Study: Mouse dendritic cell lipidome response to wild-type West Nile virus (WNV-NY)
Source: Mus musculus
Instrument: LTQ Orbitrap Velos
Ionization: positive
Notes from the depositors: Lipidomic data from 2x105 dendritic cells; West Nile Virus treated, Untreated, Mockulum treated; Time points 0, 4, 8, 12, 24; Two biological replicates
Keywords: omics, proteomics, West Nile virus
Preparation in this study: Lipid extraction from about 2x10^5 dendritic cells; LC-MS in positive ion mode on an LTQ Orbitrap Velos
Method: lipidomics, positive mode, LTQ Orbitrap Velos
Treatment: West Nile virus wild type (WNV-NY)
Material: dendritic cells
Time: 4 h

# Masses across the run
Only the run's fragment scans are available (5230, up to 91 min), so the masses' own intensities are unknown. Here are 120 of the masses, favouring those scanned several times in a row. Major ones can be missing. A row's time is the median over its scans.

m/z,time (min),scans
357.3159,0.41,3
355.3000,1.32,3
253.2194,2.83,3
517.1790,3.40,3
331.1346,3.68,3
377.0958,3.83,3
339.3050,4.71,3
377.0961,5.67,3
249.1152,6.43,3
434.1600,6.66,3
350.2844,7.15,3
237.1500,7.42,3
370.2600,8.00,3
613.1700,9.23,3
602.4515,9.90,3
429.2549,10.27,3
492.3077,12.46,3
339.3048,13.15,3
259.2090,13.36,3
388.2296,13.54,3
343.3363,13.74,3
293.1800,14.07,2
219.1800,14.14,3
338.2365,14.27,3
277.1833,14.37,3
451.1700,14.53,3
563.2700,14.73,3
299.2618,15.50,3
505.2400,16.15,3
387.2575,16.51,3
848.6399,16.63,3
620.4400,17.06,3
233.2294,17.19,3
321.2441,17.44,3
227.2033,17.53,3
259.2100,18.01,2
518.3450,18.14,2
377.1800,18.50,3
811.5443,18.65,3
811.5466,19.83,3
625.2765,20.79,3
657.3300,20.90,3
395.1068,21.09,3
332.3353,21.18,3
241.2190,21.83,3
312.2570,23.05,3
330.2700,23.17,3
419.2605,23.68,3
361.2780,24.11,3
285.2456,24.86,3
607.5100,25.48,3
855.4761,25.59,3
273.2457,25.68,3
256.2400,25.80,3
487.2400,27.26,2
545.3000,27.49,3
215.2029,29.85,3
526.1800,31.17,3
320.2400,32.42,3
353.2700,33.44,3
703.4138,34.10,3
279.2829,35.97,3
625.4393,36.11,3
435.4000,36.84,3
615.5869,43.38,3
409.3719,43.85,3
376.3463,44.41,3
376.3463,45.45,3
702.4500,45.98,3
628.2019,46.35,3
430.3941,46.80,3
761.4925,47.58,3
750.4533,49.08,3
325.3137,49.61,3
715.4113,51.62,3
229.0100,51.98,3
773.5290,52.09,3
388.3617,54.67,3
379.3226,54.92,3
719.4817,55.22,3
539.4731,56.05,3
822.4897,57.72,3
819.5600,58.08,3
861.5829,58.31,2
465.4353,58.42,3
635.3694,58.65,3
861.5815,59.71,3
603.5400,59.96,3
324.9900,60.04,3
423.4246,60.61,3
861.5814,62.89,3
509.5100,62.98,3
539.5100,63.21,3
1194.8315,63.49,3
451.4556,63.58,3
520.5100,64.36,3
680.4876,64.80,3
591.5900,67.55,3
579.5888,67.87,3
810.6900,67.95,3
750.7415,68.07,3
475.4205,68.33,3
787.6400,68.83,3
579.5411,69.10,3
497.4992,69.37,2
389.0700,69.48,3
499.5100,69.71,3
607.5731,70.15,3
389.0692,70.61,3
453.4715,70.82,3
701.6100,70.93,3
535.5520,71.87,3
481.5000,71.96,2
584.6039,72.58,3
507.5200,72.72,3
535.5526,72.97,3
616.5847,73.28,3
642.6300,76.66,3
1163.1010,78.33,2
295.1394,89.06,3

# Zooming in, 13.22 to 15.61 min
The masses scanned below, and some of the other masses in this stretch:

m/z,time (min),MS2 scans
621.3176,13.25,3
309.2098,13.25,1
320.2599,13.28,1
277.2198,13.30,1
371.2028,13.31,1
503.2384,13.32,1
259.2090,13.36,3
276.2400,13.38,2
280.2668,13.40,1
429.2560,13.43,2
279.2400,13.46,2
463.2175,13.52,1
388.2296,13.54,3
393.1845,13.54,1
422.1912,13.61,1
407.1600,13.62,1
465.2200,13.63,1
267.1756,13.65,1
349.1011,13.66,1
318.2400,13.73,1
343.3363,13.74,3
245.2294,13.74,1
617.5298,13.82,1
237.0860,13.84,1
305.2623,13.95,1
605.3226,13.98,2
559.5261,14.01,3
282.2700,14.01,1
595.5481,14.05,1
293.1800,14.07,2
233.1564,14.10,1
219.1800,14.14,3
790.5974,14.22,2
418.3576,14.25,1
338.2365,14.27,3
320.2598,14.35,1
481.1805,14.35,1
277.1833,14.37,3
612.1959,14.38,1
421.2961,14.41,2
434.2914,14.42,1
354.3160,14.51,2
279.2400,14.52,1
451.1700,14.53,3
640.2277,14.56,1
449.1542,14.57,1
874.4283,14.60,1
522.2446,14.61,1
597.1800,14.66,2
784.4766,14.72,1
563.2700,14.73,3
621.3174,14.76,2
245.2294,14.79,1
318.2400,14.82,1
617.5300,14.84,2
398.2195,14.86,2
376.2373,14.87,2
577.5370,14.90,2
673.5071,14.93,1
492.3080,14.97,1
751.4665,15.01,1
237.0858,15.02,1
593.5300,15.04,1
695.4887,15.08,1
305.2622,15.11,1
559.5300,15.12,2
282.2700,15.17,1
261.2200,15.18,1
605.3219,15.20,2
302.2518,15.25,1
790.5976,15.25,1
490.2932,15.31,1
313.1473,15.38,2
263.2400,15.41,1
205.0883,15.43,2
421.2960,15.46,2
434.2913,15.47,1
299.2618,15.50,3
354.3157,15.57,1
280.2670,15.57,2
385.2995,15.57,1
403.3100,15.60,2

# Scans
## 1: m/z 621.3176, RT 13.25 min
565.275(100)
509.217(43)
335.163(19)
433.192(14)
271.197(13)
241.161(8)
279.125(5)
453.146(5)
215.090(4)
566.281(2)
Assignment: Ion formula C33H51O7P2+; adduct and structure open. A better scan would help confirm this.

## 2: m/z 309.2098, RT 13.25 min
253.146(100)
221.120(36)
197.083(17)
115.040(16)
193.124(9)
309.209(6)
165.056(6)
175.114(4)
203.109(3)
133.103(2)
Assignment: C18H29O4+; most likely C18H28O4 as [M+H]+. No structure assigned. Estimated probability 0.94.
Peak assignments:
  309.209 C18H29O4+ (precursor)
  253.146 C14H21O4+ (C4H8 lost)
  221.120 C13H17O3+ (C5H12O lost)
  197.083 C10H13O4+
  193.124 C12H17O2+
  175.114 C12H15O+
  165.056 C9H9O3+
  115.040 C5H7O3+

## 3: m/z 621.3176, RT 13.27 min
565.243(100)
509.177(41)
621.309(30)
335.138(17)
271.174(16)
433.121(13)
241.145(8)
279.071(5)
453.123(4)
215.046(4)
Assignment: Ion formula C33H51O7P2+; adduct and structure open. A better scan would help confirm this.

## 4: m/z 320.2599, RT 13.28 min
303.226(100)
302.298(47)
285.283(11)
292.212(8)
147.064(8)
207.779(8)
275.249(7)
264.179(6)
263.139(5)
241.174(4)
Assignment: Ion formula probably C20H34NO2+. A better scan would help confirm this.

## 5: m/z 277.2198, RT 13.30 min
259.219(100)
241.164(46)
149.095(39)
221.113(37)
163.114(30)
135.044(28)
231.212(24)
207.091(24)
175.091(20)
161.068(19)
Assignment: Ion formula probably C18H29O2+. Another ion of the same compound would help confirm this. Some main peaks are unassigned, so the spectrum may be mixed.

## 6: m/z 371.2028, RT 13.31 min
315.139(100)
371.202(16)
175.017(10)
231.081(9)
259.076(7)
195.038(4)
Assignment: Formula candidates: C18H31N2O4S+, score 0.23. Neutral losses: C4H8 to 315.139.

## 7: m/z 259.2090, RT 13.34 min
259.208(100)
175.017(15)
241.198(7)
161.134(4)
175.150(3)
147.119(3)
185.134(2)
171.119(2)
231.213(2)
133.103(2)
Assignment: Ion formula C18H27O+; adduct and structure open. Estimated probability 1.00.
Peak assignments:
  259.208 C18H27O+ (precursor)
  241.198 C18H25+ (H2O lost)
  231.213 C17H27+ (CO lost)
  185.134 C14H17+ (C4H10O lost)
  175.150 C13H19+ (C5H8O lost)
  171.119 C13H15+ (C5H12O lost)
  161.134 C12H17+ (C6H10O lost)
  147.119 C11H15+
  133.103 C10H13+

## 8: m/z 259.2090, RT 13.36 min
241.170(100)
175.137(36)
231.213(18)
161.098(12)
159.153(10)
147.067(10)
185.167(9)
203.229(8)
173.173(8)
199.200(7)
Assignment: Ion formula C18H27O+; adduct and structure open. A better scan would help confirm this. Some main peaks are unassigned, so the spectrum may be mixed.

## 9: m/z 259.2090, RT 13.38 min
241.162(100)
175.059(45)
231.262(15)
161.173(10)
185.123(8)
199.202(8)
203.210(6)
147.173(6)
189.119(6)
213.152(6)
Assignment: Ion formula C18H27O+; adduct and structure open. A better scan would help confirm this. Some main peaks are unassigned, so the spectrum may be mixed.

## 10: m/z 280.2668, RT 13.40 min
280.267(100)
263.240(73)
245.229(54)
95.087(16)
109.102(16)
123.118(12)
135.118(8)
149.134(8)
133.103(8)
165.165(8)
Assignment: Ion formula probably C18H34NO+. Estimated probability 0.86.
Peak assignments:
  280.267 C18H34NO+ (precursor)
  263.240 C18H31O+ (NH3 lost)
  245.229 C18H29+ (H2O + NH3 lost)
  165.165 C12H21+
  149.134 C11H17+
  135.118 C10H15+
  133.103 C10H13+
  123.118 C9H15+
  109.102 C8H13+
  95.087 C7H11+

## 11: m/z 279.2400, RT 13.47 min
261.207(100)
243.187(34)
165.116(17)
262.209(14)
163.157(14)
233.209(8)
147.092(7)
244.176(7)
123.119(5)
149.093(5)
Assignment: Low-mass fragments fit 163.157 C6H19N4O+.

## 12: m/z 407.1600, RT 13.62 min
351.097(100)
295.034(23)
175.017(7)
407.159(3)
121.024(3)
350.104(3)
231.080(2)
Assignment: Formula candidates: C18H23N4O7+, score 0.16. Neutral losses: C4H8 to 351.097.

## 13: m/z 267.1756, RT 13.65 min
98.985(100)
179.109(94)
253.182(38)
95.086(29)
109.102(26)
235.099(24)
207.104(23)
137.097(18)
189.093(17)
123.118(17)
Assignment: No confident match or formula.

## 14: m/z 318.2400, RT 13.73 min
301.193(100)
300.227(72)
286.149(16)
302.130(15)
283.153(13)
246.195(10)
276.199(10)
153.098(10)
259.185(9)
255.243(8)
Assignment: Ion formula C18H33NNaO2+; adduct and structure open. Another ion of the same compound would help confirm this.

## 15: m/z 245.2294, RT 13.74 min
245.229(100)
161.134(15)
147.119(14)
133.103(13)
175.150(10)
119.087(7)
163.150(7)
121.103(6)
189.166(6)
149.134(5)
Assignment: Ion formula C18H29+; adduct and structure open. Estimated probability 0.92.
Peak assignments:
  245.229 C18H29+ (precursor)
  189.166 C14H21+ (C4H8 lost)
  175.150 C13H19+ (C5H10 lost)
  163.150 C12H19+ (C6H10 lost)
  161.134 C12H17+ (C6H12 lost)
  149.134 C11H17+ (C7H12 lost)
  147.119 C11H15+ (C7H14 lost)
  133.103 C10H13+
  121.103 C9H13+
  119.087 C9H11+

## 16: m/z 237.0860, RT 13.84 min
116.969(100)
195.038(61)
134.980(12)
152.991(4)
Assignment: Likely calcium adduct ion: CaC8H21O3S+. Estimated probability 0.93.

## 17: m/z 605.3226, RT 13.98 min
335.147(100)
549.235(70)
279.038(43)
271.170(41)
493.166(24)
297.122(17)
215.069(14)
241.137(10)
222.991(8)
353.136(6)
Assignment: Ion formula C33H51O6P2+; adduct and structure open. A better scan would help confirm this.

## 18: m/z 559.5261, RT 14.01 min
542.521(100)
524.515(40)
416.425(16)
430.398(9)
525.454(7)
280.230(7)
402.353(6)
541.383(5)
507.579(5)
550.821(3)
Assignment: Ion formula probably C36H67N2O2+. A better scan would help confirm this. Estimated probability 0.80.
Peak assignments:
  416.425 C29H54N+
  280.230 C17H30NO2+

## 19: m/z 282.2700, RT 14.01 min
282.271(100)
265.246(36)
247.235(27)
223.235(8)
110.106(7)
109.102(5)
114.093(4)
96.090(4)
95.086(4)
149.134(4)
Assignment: Neutral losses: NH3 to 265.246, H2O + NH3 to 247.235.

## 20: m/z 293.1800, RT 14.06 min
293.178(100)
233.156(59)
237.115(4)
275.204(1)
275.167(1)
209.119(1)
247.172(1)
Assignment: Ion formula probably C17H25O4+. Estimated probability 0.78.
Peak assignments:
  293.178 C17H25O4+ (precursor)
  237.115 C13H17O4+ (C4H8 lost)
  233.156 C15H21O2+ (C2H4O2 lost)

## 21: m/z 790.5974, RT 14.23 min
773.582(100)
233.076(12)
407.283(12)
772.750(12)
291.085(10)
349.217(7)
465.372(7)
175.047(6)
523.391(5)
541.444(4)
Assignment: Ion formula C39H84NO14+; adduct and structure open. A better scan would help confirm this.

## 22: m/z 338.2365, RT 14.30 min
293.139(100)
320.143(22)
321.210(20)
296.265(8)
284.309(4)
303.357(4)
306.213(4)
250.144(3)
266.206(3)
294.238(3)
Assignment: Ion formula probably C19H32NO4+. A better scan would help confirm this. Some main peaks are unassigned, so the spectrum may be mixed.

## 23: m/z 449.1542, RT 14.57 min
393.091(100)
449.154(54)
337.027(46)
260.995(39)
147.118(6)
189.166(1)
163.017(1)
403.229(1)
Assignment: Formula candidates: C16H25N4O11+, score 0.12. Neutral losses: C4H8 to 393.091.

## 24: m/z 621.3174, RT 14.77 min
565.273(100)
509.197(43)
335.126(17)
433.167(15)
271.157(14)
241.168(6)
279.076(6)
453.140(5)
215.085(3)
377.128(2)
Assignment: Ion formula C33H51O7P2+; adduct and structure open. A better scan would help confirm this.

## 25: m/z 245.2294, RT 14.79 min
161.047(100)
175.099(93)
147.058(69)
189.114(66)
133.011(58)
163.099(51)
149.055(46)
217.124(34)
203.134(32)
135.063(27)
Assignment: Ion formula probably C18H29+. A better scan would help confirm this. Some main peaks are unassigned, so the spectrum may be mixed.

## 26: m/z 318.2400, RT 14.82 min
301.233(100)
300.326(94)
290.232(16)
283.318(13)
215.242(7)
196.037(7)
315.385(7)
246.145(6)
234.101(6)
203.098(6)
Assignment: Ion formula C18H33NNaO2+; adduct and structure open. Another ion of the same compound would help confirm this.

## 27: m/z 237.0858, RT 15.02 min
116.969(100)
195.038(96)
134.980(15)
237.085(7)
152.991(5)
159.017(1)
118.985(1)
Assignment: Likely calcium adduct ion: CaC8H21O3S+. Estimated probability 0.93.

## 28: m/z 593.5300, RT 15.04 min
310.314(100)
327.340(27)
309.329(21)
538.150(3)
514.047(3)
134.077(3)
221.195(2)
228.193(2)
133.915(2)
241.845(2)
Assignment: Ion formula probably C36H69N2O4+. Estimated probability 0.53.
Peak assignments:
  327.340 C20H43N2O+
  310.314 C20H40NO+
  309.329 C20H41N2+

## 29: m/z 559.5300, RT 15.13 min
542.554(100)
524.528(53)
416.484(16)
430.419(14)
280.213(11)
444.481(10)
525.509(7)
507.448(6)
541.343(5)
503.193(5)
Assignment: Ion formula probably C36H67N2O2+. A better scan would help confirm this. Some main peaks are unassigned, so the spectrum may be mixed.

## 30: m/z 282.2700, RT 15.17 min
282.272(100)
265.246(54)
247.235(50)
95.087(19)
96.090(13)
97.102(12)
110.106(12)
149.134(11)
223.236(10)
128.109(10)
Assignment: Neutral losses: NH3 to 265.246, H2O + NH3 to 247.235.

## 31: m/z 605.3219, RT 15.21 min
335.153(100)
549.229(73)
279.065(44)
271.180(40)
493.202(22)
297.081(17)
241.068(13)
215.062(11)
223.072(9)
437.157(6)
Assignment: Ion formula C33H51O6P2+; adduct and structure open. A better scan would help confirm this.

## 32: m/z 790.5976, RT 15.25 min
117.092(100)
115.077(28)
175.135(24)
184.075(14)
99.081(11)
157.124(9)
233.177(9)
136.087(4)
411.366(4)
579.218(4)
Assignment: [M+NH4]+ of C39H80O14; a weak lead is CC(O)COC(C)COC(C)COC(C)COC(C)COC(C)COC(C)COC(C)COC(C)COC(C)COC(C)COC(C)COC(C)CO or something close to it. Estimated probability 0.52. Likely class: Organooxygen compounds.
Peak assignments:
  233.177 C12H25O4+
  175.135 C9H19O3+
  157.124 C9H17O2+
  117.092 C6H13O2+
  115.077 C6H11O2+
  99.081 C6H11O+
Candidates for C39H80O14 [M+NH4]+, with the chance of each:
  CC(O)COC(C)COC(C)COC(C)COC(C)COC(C)COC(C)COC(C)COC(C)COC(C)COC(C)COC(C)COC(C)CO 0.43
  something else 0.57

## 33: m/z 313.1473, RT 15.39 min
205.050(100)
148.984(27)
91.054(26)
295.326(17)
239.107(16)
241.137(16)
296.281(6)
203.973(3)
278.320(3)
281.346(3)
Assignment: [M+H]+ of C19H20O4; probably Benzyl butyl phthalate, CCCCOC(=O)c1ccccc1C(=O)OCc1ccccc1 or a near isomer. Estimated probability 0.87. Likely class: Benzene and substituted derivatives. A better scan would help confirm this.
Peak assignments:
  239.107 C16H15O2+ (C3H6O2 lost)
  205.050 C11H9O4+
  91.054 C7H7+

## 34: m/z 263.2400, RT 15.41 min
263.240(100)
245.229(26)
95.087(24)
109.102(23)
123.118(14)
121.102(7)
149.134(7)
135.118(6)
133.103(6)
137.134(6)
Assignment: C18H31O+; most likely C18H32O2 as [M+H-H2O]+. No structure assigned. Estimated probability 0.82. Likely class: Fatty Acyls.
Peak assignments:
  263.240 C18H31O+ (precursor)
  245.229 C18H29+ (H2O lost)
  149.134 C11H17+
  137.134 C10H17+
  135.118 C10H15+
  133.103 C10H13+
  123.118 C9H15+
  121.102 C9H13+
  109.102 C8H13+
  95.087 C7H11+

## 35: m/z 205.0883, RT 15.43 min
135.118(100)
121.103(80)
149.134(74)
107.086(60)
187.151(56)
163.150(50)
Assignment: Ion formula C12H13O3+; adduct and structure open. A better scan would help confirm this.

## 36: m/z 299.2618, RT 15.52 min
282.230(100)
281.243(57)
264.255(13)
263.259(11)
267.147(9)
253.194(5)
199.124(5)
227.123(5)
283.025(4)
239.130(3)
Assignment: Ion formula probably C18H35O3+. A better scan would help confirm this. Some main peaks are unassigned, so the spectrum may be mixed.

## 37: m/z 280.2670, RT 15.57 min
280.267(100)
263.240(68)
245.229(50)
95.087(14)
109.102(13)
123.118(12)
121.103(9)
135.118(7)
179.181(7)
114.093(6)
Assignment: Ion formula probably C18H34NO+. Estimated probability 0.86.
Peak assignments:
  280.267 C18H34NO+ (precursor)
  263.240 C18H31O+ (NH3 lost)
  245.229 C18H29+ (H2O + NH3 lost)
  179.181 C13H23+
  135.118 C10H15+
  123.118 C9H15+
  121.103 C9H13+
  114.093 C6H12NO+
  109.102 C8H13+
  95.087 C7H11+

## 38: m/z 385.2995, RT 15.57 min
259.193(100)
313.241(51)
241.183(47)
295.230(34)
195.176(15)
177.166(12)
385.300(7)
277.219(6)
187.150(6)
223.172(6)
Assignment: Ion formula probably C22H41O5+. Estimated probability 0.64.
Peak assignments:
  385.300 C22H41O5+ (precursor)
  313.241 C18H33O4+ (C4H8O lost)
  295.230 C18H31O3+ (C4H10O2 lost)
  259.193 C14H27O4+
  241.183 C14H25O3+
  223.172 C14H23O2+
  195.176 C13H23O+
  187.150 C14H19+
  177.166 C13H21+
Candidates for C22H40O5 [M+H]+, with the chance of each:
  O=C1CCCCCCCCCCCCC(=O)OCCCCOCCCCO1 (in silico) 0.13
  something else 0.87

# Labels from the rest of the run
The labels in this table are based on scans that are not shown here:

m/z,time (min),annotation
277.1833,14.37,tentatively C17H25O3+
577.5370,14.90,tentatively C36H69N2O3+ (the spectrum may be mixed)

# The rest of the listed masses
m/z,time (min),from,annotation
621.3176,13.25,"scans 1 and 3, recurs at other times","probably C33H51O7P2+ (perhaps background, or a peak's tail)"
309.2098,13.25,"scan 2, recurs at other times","probably C18H28O4 [M+H]+ (perhaps background, or a peak's tail)"
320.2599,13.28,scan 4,tentatively C20H34NO2+
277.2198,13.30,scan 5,tentatively C18H29O2+ (the spectrum may be mixed)
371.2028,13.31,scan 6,unknown
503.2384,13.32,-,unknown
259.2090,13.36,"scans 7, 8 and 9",C18H27O+
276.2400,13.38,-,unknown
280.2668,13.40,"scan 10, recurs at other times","tentatively C18H34NO+ (perhaps background, or a peak's tail)"
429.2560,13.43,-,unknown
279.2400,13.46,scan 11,unknown
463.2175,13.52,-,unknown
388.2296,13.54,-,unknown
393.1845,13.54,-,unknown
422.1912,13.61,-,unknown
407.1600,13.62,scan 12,unknown
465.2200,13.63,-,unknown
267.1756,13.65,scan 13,unknown
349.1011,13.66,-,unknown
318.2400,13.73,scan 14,probably C18H33NNaO2+
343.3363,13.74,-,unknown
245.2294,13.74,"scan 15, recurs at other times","C18H29+ (perhaps background, or a peak's tail)"
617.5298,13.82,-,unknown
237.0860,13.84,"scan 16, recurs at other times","probably a calcium adduct ion (perhaps background, or a peak's tail)"
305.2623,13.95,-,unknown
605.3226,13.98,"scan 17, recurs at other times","probably C33H51O6P2+ (perhaps background, or a peak's tail)"
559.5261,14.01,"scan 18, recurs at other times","tentatively C36H67N2O2+ (perhaps background, or a peak's tail)"
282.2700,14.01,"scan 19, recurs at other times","unknown (perhaps background, or a peak's tail)"
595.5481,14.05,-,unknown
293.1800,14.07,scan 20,tentatively C17H25O4+
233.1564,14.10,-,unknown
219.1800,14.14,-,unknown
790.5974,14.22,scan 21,probably C39H84NO14+
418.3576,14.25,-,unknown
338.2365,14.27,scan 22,tentatively C19H32NO4+ (the spectrum may be mixed)
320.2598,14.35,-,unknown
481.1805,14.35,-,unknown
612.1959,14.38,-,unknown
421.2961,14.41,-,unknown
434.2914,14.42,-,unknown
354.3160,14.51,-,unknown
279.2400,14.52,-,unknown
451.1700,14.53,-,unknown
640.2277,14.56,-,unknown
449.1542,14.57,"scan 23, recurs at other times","unknown (perhaps background, or a peak's tail)"
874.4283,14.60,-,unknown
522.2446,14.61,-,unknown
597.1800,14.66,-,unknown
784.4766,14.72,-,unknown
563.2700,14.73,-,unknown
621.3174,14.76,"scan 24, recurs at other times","probably C33H51O7P2+ (perhaps background, or a peak's tail)"
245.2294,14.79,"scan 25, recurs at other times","tentatively C18H29+ (the spectrum may be mixed) (perhaps background, or a peak's tail)"
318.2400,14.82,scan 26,probably C18H33NNaO2+
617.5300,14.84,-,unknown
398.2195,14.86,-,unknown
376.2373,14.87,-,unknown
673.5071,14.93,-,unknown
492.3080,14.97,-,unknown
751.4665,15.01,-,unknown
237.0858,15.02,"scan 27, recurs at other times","probably a calcium adduct ion (perhaps background, or a peak's tail)"
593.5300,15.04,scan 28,tentatively C36H69N2O4+
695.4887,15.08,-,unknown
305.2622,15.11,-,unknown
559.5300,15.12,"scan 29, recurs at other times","tentatively C36H67N2O2+ (the spectrum may be mixed) (perhaps background, or a peak's tail)"
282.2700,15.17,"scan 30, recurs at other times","unknown (perhaps background, or a peak's tail)"
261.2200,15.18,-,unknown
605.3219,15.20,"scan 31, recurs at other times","probably C33H51O6P2+ (perhaps background, or a peak's tail)"
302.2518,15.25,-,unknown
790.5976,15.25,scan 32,"tentatively CC(O)COC(C)COC(C)COC(C)COC(C)COC(C)COC(C)COC(C)COC(C)COC(C)COC(C)COC(C)COC(C)CO or an isomer, C39H80O14 [M+NH4]+, usually a lab contaminant"
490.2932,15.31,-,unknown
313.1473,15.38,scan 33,"likely Benzyl butyl phthalate or an isomer, C19H20O4 [M+H]+, usually a lab contaminant"
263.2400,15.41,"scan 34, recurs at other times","probably C18H32O2 [M+H-H2O]+ (perhaps background, or a peak's tail)"
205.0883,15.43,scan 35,probably C12H13O3+
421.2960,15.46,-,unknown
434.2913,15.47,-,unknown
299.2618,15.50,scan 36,tentatively C18H35O3+ (the spectrum may be mixed)
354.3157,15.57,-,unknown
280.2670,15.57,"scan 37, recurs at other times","tentatively C18H34NO+ (perhaps background, or a peak's tail)"
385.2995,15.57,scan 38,tentatively C22H41O5+
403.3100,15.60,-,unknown